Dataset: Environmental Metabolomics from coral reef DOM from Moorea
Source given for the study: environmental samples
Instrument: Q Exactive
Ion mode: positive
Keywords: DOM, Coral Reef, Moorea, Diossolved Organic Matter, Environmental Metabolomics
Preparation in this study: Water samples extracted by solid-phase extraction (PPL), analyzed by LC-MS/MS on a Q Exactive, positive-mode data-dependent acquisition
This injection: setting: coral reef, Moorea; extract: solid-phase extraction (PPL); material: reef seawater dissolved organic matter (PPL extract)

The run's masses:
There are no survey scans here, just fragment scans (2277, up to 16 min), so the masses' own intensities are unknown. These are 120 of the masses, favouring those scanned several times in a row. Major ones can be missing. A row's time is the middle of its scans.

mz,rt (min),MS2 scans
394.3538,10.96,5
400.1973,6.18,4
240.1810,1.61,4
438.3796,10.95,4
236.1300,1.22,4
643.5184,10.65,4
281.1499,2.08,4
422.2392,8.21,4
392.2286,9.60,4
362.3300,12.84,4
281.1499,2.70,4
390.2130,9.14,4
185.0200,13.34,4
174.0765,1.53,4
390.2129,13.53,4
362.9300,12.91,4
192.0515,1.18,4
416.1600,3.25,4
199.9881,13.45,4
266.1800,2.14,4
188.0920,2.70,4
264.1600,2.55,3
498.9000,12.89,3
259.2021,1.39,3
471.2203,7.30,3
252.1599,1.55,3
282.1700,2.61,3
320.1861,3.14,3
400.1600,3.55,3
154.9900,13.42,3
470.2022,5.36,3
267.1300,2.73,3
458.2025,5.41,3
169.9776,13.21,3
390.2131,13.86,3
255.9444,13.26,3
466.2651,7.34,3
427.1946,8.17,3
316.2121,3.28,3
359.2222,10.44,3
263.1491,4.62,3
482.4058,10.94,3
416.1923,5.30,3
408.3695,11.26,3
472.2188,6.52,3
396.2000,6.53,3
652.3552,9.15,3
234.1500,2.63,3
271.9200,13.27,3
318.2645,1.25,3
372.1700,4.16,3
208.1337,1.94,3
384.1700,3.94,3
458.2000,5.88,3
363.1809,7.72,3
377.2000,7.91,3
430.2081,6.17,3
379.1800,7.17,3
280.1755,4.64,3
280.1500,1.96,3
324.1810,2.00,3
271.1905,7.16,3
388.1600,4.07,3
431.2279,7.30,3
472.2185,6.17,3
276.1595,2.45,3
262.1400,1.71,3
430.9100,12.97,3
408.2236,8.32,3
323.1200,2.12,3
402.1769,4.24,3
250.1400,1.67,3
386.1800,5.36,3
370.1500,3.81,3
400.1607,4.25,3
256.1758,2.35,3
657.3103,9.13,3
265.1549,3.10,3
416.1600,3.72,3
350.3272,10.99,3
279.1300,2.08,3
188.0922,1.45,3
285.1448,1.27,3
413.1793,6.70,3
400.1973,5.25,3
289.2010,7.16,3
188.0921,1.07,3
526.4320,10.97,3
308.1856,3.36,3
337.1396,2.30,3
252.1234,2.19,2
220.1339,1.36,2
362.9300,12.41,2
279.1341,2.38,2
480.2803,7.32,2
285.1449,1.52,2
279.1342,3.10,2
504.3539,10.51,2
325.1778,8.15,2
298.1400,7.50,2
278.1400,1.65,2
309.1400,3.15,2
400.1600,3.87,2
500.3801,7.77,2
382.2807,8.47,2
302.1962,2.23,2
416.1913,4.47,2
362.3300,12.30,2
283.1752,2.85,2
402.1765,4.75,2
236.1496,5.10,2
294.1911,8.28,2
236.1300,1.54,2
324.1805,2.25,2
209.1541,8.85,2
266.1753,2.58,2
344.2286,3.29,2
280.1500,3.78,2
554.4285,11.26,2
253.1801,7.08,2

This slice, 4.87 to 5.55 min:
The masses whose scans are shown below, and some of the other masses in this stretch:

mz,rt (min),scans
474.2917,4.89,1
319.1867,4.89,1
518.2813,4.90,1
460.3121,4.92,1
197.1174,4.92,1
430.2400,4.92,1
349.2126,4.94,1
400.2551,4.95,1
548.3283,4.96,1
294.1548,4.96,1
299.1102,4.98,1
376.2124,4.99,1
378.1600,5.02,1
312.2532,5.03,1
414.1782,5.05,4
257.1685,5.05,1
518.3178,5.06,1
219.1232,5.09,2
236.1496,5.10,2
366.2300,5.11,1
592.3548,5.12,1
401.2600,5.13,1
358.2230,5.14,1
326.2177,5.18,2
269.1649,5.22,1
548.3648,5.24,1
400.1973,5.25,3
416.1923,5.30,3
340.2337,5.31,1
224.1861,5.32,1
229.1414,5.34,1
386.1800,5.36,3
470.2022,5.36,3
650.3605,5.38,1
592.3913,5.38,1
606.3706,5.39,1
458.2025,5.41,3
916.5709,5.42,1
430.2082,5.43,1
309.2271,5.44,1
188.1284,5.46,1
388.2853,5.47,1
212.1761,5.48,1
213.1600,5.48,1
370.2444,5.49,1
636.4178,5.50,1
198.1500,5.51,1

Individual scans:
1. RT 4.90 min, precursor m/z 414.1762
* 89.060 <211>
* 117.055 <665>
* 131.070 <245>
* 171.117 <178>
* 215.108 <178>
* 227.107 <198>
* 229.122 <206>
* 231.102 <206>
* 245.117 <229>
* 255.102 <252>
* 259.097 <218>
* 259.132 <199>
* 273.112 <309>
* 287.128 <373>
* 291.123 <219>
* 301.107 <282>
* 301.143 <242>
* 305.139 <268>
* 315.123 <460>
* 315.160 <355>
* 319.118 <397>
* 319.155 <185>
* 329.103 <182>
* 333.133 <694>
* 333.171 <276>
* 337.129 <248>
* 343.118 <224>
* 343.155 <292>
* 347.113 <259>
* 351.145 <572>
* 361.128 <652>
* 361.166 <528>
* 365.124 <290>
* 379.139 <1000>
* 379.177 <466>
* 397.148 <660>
C19H28NO9+; most likely C19H24O9 as [M+NH4]+. No structure assigned.
Fragment ions:
- 89.060: C4H9O2+
- 117.055: C5H9O3+
- 131.070: C6H11O3+
- 171.117: C13H15+
- 215.108: C14H15O2+ (C5H13NO7 lost)
- 227.107: C15H15O2+
- 229.122: C15H17O2+ (C4H11NO7 lost)
- 231.102: C14H15O3+ (C5H13NO6 lost)
- 245.117: C15H17O3+ (C4H11NO6 lost)
- 255.102: C16H15O3+
- 273.112: C16H17O4+
- 287.128: C17H19O4+
- 291.123: C16H19O5+ (C3H9NO4 lost)
- 301.107: C17H17O5+
- 301.143: C18H21O4+
- 305.139: C17H21O5+ (C2H7NO4 lost)
- 315.123: C18H19O5+
- 319.118: C17H19O6+
- 319.155: C18H23O5+ (CH5NO4 lost)
- 329.103: C18H17O6+
- 333.133: C18H21O6+
- 337.129: C17H21O7+ (C2H7NO2 lost)
- 343.118: C19H19O6+
- 347.113: C18H19O7+
- 351.145: C18H23O7+ (CH5NO2 lost)
- 361.128: C19H21O7+ (2 H2O + NH3 lost)
- 365.124: C18H21O8+
- 379.139: C19H23O8+ (H2O + NH3 lost)

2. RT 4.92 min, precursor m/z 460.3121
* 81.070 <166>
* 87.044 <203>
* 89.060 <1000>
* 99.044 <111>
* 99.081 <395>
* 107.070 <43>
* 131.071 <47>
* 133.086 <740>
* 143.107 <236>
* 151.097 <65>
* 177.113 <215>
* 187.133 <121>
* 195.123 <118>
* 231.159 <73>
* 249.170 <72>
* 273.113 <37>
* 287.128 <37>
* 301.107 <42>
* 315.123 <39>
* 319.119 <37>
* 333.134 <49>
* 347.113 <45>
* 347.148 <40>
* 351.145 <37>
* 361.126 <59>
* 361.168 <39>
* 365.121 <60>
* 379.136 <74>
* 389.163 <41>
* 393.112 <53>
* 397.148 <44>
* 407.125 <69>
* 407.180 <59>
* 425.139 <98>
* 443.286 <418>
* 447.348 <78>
C20H46NO10+; most likely C20H42O10 as [M+NH4]+. No structure assigned.
Fragment ions:
- 81.070: C6H9+
- 87.044: C4H7O2+
- 89.060: C4H9O2+
- 99.044: C5H7O2+
- 99.081: C6H11O+
- 107.070: C4H11O3+
- 131.071: C6H11O3+
- 133.086: C6H13O3+
- 143.107: C8H15O2+
- 151.097: C6H15O4+
- 177.113: C8H17O4+
- 187.133: C10H19O3+
- 195.123: C8H19O5+
- 231.159: C12H23O4+
- 249.170: C12H25O5+
- 443.286: C20H43O10+ (NH3 lost)

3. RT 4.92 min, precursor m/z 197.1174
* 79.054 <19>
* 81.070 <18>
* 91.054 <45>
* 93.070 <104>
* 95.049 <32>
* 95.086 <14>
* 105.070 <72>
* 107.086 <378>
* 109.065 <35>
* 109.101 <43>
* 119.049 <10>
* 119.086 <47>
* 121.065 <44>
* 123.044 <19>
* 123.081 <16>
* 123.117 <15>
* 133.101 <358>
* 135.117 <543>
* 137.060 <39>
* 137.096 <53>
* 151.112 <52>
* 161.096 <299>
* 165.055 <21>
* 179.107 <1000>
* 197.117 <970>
Putatively Loliolide (C11H16O3, [M+H]+): CC1(C)CC(O)CC2(C)OC(=O)C=C12.
Fragment ions:
- 79.054: C6H7+ (C5H10O3 lost)
- 81.070: C6H9+ (C5H8O3 lost)
- 91.054: C7H7+ (C4H10O3 lost)
- 93.070: C7H9+ (C4H8O3 lost)
- 95.049: C6H7O+ (C5H10O2 lost)
- 95.086: C7H11+ (C4H6O3 lost)
- 105.070: C8H9+ (C3H8O3 lost)
- 107.086: C8H11+ (C3H6O3 lost)
- 109.065: C7H9O+ (C4H8O2 lost)
- 109.101: C8H13+ (C3H4O3 lost)
- 119.049: C8H7O+
- 119.086: C9H11+ (C2H6O3 lost)
- 121.065: C8H9O+ (C3H8O2 lost)
- 123.044: C7H7O2+ (C4H10O lost)
- 123.081: C8H11O+ (C3H6O2 lost)
- 123.117: C9H15+ (C2H2O3 lost)
- 133.101: C10H13+ (CH2O2 + H2O lost)
- 135.117: C10H15+ (CH2O3 lost)
- 137.060: C8H9O2+ (C3H8O lost)
- 137.096: C9H13O+ (C2H4O2 lost)
- 151.112: C10H15O+ (CH2O2 lost)
- 161.096: C11H13O+ (2 H2O lost)
- 179.107: C11H15O2+ (H2O lost)
- 197.117: precursor

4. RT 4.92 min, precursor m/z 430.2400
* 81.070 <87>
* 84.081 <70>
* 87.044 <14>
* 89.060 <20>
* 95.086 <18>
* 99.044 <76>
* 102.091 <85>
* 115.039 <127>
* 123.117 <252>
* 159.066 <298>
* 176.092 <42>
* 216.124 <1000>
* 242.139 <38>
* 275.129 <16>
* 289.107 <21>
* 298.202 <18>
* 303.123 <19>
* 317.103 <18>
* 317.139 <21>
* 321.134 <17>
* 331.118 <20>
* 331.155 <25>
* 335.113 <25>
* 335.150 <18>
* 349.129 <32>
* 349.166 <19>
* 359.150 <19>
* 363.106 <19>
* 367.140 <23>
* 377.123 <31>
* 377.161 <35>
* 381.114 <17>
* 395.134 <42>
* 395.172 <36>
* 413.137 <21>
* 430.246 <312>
Small ions: 159.066 C7H11O4+, 123.117 C9H15+, 115.039 C5H7O3+, 102.091 C5H12NO+, 99.044 C5H7O2+, 84.081 C5H10N+, 81.070 C6H9+.

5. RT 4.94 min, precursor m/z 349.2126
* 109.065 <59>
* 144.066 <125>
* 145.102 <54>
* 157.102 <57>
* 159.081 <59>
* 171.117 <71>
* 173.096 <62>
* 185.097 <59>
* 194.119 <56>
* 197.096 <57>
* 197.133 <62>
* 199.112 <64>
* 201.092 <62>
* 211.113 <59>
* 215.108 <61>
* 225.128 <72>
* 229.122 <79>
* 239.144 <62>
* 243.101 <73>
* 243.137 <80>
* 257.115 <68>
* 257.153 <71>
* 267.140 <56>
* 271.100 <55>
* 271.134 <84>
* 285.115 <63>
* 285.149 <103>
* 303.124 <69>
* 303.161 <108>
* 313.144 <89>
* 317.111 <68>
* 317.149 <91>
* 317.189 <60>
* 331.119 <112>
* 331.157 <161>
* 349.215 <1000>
Probably not a sample metabolite as such: calcium adduct ion, CaC13H33N4O4+.

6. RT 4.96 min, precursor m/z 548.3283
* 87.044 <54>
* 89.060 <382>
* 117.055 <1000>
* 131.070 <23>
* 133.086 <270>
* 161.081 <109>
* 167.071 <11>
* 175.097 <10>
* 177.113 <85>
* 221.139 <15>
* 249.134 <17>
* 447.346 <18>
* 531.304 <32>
Likely COC(=O)COCCOCCOCCOCCOCCOCCOCCOCCOCCOCCO (C23H46O13, [M+NH4]+).
Fragment ions:
- 87.044: C4H7O2+
- 89.060: C4H9O2+ (piece *CCOCCO)
- 117.055: C5H9O3+
- 133.086: C6H13O3+ (piece *CCOCCOCCO)
- 161.081: C7H13O4+
- 177.113: C8H17O4+ (piece *CCOCCOCCOCCO)
Ranked candidates for C23H46O13 [M+NH4]+:
- COC(=O)COCCOCCOCCOCCOCCOCCOCCOCCOCCOCCO, p=0.73
- O=C(O)CCOCCOCCOCCOCCOCCOCCOCCOCCOCCOCCO, p=0.04
- none of these, p=0.23

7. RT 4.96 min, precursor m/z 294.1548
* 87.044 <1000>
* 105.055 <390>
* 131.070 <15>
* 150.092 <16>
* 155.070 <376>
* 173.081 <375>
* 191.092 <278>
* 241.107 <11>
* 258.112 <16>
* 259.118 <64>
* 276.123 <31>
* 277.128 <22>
[M+NH4]+ of C12H20O7; best candidate, uncertain: 3R-[3R-(3R-Hydroxybutyryloxy)-butyryloxy)buteric acid, CC(O)CC(=O)OC(C)CC(=O)OC(C)CC(=O)O. Likely class: Carboxylic acids and derivatives.
Fragment ions:
- 87.044: C4H7O2+
- 105.055: C4H9O3+ (C8H15NO4 lost)
- 155.070: C8H11O3+
- 173.081: C8H13O4+ (C4H11NO3 lost)
- 191.092: C8H15O5+ (C4H9NO2 lost)
- 259.118: C12H19O6+ (H2O + NH3 lost)
Ranked candidates for C12H20O7 [M+NH4]+:
- 3R-[3R-(3R-Hydroxybutyryloxy)-butyryloxy)buteric acid, CC(O)CC(=O)OC(C)CC(=O)OC(C)CC(=O)O, p=0.70
- none of these, p=0.30

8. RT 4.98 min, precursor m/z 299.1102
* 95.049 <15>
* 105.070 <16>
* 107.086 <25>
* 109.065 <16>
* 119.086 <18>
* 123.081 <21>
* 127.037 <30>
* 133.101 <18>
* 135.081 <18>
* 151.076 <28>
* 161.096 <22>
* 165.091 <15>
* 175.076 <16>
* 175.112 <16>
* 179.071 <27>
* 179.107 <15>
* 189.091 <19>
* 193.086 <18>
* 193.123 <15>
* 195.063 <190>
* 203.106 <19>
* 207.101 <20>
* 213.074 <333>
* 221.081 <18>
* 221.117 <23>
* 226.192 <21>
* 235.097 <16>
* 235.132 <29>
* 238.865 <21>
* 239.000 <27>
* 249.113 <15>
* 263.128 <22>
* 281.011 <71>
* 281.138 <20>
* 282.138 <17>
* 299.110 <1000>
Elutes with scan 7, and the two masses fit one molecule, C12H20O7, as [M+NH4]+ there and [M+Na]+ here. [M+Na]+ of C12H20O7; a weak lead is 3R-[3R-(3R-Hydroxybutyryloxy)-butyryloxy)buteric acid, CC(O)CC(=O)OC(C)CC(=O)OC(C)CC(=O)O or something close to it.
Fragment ions:
- 95.049: C6H7O+
- 105.070: C8H9+
- 107.086: C8H11+ (C4H9NaO7 lost)
- 109.065: C7H9O+ (C5H11NaO6 lost)
- 119.086: C9H11+
- 123.081: C8H11O+ (C4H9NaO6 lost)
- 127.037: C4H8NaO3+ (C8H12O4 lost)
- 133.101: C10H13+
- 135.081: C9H11O+
- 151.076: C9H11O2+
- 161.096: C11H13O+
- 165.091: C10H13O2+
- 175.076: C11H11O2+
- 179.071: C10H11O3+
- 179.107: C11H15O2+
- 193.086: C11H13O3+
- 195.063: C8H12NaO4+ (C4H8O3 lost)
- 207.101: C12H15O3+
- 213.074: C8H14NaO5+ (C4H6O2 lost)
- 221.081: C12H13O4+
- 299.110: precursor
Ranked candidates for C12H20O7 [M+Na]+:
- 3R-[3R-(3R-Hydroxybutyryloxy)-butyryloxy)buteric acid, CC(O)CC(=O)OC(C)CC(=O)OC(C)CC(=O)O, p=0.22
- none of these, p=0.78

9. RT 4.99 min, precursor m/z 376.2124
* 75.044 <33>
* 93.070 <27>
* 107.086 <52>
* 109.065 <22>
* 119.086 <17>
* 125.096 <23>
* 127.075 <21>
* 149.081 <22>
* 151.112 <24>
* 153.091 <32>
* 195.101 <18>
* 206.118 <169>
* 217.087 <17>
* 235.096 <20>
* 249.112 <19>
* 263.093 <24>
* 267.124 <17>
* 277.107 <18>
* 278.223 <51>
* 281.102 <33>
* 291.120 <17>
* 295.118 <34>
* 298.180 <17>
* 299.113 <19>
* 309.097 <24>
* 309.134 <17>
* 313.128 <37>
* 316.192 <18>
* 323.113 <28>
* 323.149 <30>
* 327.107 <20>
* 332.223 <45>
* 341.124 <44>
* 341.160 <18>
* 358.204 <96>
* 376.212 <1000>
C21H30NO5+; most likely C21H29NO5 as [M+H]+. No structure assigned.
Fragment ions:
- 75.044: C3H7O2+
- 93.070: C7H9+
- 107.086: C8H11+
- 109.065: C7H9O+
- 119.086: C9H11+
- 125.096: C8H13O+
- 127.075: C7H11O2+
- 149.081: C6H13O4+
- 151.112: C10H15O+
- 153.091: C9H13O2+
- 195.101: C11H15O3+ (C10H15NO2 lost)
- 206.118: C12H16NO2+ (C9H14O3 lost)
- 217.087: C13H13O3+ (C8H17NO2 lost)
- 235.096: C13H15O4+ (C8H15NO lost)
- 249.112: C14H17O4+ (C7H13NO lost)
- 263.093: C14H15O5+ (C7H15N lost)
- 267.124: C14H19O5+ (C7H11N lost)
- 277.107: C15H17O5+ (C6H13N lost)
- 298.180: C19H24NO2+ (C2H6O3 lost)
- 316.192: C19H26NO3+ (C2H4O2 lost)
- 332.223: C20H30NO3+ (CO2 lost)
- 376.212: precursor

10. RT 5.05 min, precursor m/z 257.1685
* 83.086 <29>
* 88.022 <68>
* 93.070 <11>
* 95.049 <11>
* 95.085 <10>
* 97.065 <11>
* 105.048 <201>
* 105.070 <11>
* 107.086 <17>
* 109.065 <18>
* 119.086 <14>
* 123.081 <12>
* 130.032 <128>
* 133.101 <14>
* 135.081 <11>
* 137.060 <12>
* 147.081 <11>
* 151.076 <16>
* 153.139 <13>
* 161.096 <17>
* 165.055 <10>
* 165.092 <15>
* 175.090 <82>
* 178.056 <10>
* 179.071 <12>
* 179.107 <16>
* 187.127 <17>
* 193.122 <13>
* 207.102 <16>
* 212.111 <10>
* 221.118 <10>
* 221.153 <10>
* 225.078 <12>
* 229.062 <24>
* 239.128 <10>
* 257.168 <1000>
Formula candidates: C13H25N2OS+, score 0.52. If right, neutral C13H24N2OS, [M+H]+. If C13H25N2OS+: assigned product ions: 212.111 C11H18NOS+, 187.127 C9H19N2S+, 175.090 C7H15N2OS+, 153.139 C9H17N2+, 135.081 C9H11O+, 133.101 C10H13+, 130.032 C5H8NOS+, 123.081 C8H11O+, 119.086 C9H11+, 109.065 C7H9O+, 107.086 C8H11+, 105.070 C8H9+, 105.048 C3H9N2S+, 97.065 C6H9O+, 95.085 C7H11+, 95.049 C6H7O+, 93.070 C7H9+, 88.022 C3H6NS+, 83.086 C6H11+.

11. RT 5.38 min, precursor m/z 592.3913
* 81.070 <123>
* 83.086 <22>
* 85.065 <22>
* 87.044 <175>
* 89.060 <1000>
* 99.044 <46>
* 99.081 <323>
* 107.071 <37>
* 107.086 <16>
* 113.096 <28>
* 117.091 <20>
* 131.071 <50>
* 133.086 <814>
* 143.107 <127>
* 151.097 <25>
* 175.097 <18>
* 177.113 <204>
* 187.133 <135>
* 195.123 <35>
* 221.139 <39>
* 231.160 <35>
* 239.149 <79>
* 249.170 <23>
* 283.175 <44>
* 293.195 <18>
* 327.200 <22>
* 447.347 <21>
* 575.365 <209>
C26H58NO13+; most likely C26H54O13 as [M+NH4]+. No structure assigned.
Fragment ions:
- 81.070: C6H9+
- 87.044: C4H7O2+
- 89.060: C4H9O2+
- 99.044: C5H7O2+
- 99.081: C6H11O+
- 131.071: C6H11O3+
- 133.086: C6H13O3+
- 143.107: C8H15O2+
- 177.113: C8H17O4+
- 187.133: C10H19O3+
- 239.149: C10H23O6+
- 283.175: C12H27O7+
- 575.365: C26H55O13+ (NH3 lost)

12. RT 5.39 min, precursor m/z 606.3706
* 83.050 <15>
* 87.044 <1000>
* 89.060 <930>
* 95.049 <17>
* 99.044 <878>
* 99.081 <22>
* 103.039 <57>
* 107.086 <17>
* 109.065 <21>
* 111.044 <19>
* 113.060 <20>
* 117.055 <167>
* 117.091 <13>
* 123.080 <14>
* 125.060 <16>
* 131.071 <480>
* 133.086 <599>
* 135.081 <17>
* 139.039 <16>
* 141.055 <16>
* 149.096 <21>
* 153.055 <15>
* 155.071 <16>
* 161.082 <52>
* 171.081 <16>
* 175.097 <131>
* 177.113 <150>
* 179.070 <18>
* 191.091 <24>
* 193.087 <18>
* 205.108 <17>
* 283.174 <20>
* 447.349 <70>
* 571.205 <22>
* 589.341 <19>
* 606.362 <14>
C26H56NO14+; most likely C26H52O14 as [M+NH4]+. No structure assigned.
Fragment ions:
- 87.044: C4H7O2+
- 89.060: C4H9O2+
- 99.044: C5H7O2+
- 103.039: C4H7O3+
- 117.055: C5H9O3+
- 131.071: C6H11O3+
- 133.086: C6H13O3+
- 161.082: C7H13O4+
- 175.097: C8H15O4+
- 177.113: C8H17O4+
Ranked candidates for C26H52O14 [M+NH4]+:
- COC(=O)CCOCCOCCOCCOCCOCCOCCOCCOCCOCCOCCOCCO, p=0.47
- none of these, p=0.53

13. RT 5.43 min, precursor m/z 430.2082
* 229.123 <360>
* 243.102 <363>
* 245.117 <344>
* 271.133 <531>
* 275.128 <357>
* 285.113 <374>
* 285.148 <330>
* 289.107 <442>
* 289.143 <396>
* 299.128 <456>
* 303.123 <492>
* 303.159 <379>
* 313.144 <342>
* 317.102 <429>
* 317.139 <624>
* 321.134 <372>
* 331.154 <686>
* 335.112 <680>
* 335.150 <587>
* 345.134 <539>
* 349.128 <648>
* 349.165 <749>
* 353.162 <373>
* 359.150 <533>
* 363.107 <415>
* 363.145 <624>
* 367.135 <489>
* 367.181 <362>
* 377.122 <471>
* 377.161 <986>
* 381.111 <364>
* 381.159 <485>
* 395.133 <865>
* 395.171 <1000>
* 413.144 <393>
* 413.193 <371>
C20H32NO9+; most likely C20H28O9 as [M+NH4]+. No structure assigned.
Fragment ions:
- 229.123: C15H17O2+
- 271.133: C17H19O3+
- 285.113: C17H17O4+
- 285.148: C18H21O3+
- 289.143: C17H21O4+
- 299.128: C18H19O4+
- 303.123: C17H19O5+
- 303.159: C18H23O4+
- 313.144: C19H21O4+
- 317.102: C17H17O6+
- 317.139: C18H21O5+
- 321.134: C17H21O6+
- 331.154: C19H23O5+
- 335.112: C17H19O7+
- 335.150: C18H23O6+
- 345.134: C19H21O6+
- 349.128: C18H21O7+
- 349.165: C19H25O6+
- 353.162: C18H25O7+ (C2H7NO2 lost)
- 359.150: C20H23O6+
- 363.145: C19H23O7+
- 377.161: C20H25O7+ (2 H2O + NH3 lost)
- 395.171: C20H27O8+ (H2O + NH3 lost)

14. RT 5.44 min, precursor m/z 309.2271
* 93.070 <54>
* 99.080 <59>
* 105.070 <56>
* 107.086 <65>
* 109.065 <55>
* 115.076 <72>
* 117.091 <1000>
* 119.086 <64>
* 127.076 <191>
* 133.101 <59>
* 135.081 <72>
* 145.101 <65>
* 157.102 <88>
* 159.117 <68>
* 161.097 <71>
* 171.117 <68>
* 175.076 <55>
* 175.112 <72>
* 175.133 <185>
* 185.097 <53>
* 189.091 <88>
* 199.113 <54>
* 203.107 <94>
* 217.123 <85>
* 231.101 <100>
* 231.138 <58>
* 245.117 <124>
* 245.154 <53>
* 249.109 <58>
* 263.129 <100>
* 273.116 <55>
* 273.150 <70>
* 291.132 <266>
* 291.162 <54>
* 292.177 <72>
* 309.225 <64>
C15H33O6+; most likely C15H32O6 as [M+H]+. No structure assigned.
Fragment ions:
- 93.070: C7H9+
- 99.080: C6H11O+
- 105.070: C8H9+
- 107.086: C8H11+
- 109.065: C7H9O+
- 115.076: C6H11O2+
- 117.091: C6H13O2+ (C9H20O4 lost)
- 119.086: C9H11+
- 127.076: C7H11O2+
- 133.101: C10H13+
- 135.081: C9H11O+
- 145.101: C11H13+
- 157.102: C12H13+
- 159.117: C12H15+
- 161.097: C11H13O+
- 175.133: C9H19O3+ (C6H14O3 lost)
- 309.225: precursor

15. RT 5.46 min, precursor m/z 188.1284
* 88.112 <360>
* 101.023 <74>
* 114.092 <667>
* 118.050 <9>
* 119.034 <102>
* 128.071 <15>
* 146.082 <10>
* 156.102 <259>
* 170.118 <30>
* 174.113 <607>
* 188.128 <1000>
C9H18NO3+; most likely C9H17NO3 as [M+H]+. No structure assigned.
Fragment ions:
- 88.112: C5H14N+ (C4H4O3 lost)
- 101.023: C4H5O3+ (C5H13N lost)
- 114.092: C6H12NO+ (C3H6O2 lost)
- 156.102: C8H14NO2+ (CH4O lost)
- 170.118: C9H16NO2+ (H2O lost)
- 174.113: C8H16NO3+ (CH2 lost)
- 188.128: precursor
Ranked candidates for C9H17NO3 [M+H]+:
- methyl 3-(3-methylbutylamino)-3-oxopropanoate, COC(=O)CC(=O)NCCC(C)C, p=0.11
- none of these, p=0.89

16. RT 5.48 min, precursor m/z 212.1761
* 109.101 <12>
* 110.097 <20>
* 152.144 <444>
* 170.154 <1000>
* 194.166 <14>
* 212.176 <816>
C11H22N3O+; most likely C11H21N3O as [M+H]+. No structure assigned.
Fragment ions:
- 152.144: C10H18N+ (CH4N2O lost)
- 170.154: C10H20NO+ (CH2N2 lost)
- 212.176: precursor

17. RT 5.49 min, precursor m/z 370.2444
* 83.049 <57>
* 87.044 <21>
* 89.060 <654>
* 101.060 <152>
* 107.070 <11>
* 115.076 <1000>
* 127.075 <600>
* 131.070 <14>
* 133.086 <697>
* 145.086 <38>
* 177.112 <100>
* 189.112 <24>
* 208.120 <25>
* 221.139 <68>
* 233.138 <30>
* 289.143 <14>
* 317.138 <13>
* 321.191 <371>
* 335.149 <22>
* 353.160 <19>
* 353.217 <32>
C16H36NO8+; most likely C16H32O8 as [M+NH4]+. No structure assigned.
Fragment ions:
- 83.049: C5H7O+
- 89.060: C4H9O2+
- 101.060: C5H9O2+
- 115.076: C6H11O2+
- 127.075: C7H11O2+
- 133.086: C6H13O3+
- 177.112: C8H17O4+ (C8H19NO4 lost)
- 221.139: C10H21O5+ (C6H15NO3 lost)
- 321.191: C15H29O7+

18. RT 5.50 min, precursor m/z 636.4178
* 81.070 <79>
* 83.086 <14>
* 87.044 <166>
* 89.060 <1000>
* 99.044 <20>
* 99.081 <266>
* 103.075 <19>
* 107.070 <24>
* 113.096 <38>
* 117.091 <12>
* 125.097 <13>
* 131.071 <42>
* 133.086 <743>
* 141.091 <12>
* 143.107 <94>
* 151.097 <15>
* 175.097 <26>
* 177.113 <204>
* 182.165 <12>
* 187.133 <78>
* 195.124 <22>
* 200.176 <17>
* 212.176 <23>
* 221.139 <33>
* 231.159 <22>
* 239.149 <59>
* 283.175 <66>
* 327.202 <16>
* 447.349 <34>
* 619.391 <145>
C28H62NO14+; most likely C28H58O14 as [M+NH4]+. No structure assigned.
Fragment ions:
- 81.070: C6H9+
- 87.044: C4H7O2+
- 89.060: C4H9O2+
- 99.081: C6H11O+
- 131.071: C6H11O3+
- 133.086: C6H13O3+
- 143.107: C8H15O2+
- 177.113: C8H17O4+
- 187.133: C10H19O3+
- 239.149: C10H23O6+
- 283.175: C12H27O7+
- 619.391: C28H59O14+ (NH3 lost)

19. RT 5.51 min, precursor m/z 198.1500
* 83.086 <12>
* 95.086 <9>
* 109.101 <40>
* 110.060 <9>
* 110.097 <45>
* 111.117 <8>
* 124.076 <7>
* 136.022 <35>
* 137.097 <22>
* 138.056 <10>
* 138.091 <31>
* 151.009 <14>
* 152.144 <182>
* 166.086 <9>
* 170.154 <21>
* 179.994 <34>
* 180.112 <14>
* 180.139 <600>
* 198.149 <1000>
Ion formula C11H20NO2+; adduct and structure open.
Fragment ions:
- 109.101: C8H13+ (C3H7NO2 lost)
- 110.097: C7H12N+ (C4H8O2 lost)
- 138.091: C8H12NO+ (C3H8O lost)
- 152.144: C10H18N+ (CH2O2 lost)
- 180.139: C11H18NO+ (H2O lost)
- 198.149: precursor

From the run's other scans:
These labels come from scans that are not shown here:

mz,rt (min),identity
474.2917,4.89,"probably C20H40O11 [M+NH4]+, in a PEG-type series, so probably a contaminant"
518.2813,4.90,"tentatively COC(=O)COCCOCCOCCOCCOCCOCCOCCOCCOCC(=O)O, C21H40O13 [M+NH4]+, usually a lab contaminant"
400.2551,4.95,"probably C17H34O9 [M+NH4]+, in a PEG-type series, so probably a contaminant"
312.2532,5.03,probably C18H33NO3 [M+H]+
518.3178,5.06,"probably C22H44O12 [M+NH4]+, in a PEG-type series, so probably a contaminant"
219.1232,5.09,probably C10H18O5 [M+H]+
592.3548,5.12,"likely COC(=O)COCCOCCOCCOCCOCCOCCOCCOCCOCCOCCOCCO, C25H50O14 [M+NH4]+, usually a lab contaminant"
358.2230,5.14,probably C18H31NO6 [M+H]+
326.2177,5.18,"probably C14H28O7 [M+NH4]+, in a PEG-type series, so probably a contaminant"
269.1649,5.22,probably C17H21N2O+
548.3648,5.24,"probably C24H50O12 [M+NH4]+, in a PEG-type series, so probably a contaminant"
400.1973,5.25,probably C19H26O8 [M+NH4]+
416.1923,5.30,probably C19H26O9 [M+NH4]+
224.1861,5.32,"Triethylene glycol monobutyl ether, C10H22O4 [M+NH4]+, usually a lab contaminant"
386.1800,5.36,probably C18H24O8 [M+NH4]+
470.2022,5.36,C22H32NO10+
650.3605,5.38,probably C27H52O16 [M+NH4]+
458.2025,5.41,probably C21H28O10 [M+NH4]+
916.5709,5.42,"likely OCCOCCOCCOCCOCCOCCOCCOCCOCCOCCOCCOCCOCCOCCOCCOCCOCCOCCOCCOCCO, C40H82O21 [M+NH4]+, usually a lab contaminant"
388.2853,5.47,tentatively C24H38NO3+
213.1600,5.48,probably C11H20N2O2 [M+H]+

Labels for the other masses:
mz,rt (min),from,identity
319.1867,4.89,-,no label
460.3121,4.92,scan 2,"probably C20H42O10 [M+NH4]+, in a PEG-type series, so probably a contaminant"
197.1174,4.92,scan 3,"putatively Loliolide, C11H16O3 [M+H]+"
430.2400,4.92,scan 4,no label
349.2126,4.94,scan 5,probably a calcium adduct ion
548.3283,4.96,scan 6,"likely COC(=O)COCCOCCOCCOCCOCCOCCOCCOCCOCCOCCO, C23H46O13 [M+NH4]+, usually a lab contaminant"
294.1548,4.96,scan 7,"tentatively 3R-[3R-(3R-Hydroxybutyryloxy)-butyryloxy)buteric acid, C12H20O7 [M+NH4]+"
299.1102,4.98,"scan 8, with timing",probably [M+Na]+ of the molecule that gives 294.1548 (C12H20O7)
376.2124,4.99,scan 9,probably C21H29NO5 [M+H]+
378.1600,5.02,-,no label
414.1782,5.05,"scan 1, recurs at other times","probably C19H24O9 [M+NH4]+ (perhaps background, or a peak's tail)"
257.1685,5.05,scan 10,no label
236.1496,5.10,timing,probably [M+NH4]+ of the molecule that gives 219.1232 (C10H18O5)
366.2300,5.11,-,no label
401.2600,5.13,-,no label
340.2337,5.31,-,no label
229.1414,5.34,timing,"probably [M+Na]+ of the molecule that gives 224.1861 (Triethylene glycol monobutyl ether), usually a lab contaminant"
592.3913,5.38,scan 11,"probably C26H54O13 [M+NH4]+, in a PEG-type series, so probably a contaminant"
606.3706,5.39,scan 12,"probably C26H52O14 [M+NH4]+, in a PEG-type series, so probably a contaminant"
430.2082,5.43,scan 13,probably C20H28O9 [M+NH4]+
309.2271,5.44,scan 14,probably C15H32O6 [M+H]+
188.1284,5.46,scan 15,probably C9H17NO3 [M+H]+
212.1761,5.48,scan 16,probably C11H21N3O [M+H]+
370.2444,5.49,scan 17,"probably C16H32O8 [M+NH4]+, in a PEG-type series, so probably a contaminant"
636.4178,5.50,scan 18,"probably C28H58O14 [M+NH4]+, in a PEG-type series, so probably a contaminant"
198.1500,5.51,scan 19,C11H20NO2+

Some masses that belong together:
- At 4.96 min, 2 masses probably come from one molecule, tentatively 3R-[3R-(3R-Hydroxybutyryloxy)-butyryloxy)buteric acid (C12H20O7): 294.1548 [M+NH4]+ and 299.1102 [M+Na]+.
- At 5.09 min, 2 masses probably come from one molecule, C10H18O5: 219.1232 [M+H]+ and 236.1496 [M+NH4]+.
- At 5.32 min, 2 masses probably come from one molecule, Triethylene glycol monobutyl ether (C10H22O4), usually a lab contaminant: 224.1861 [M+NH4]+ and 229.1414 [M+Na]+.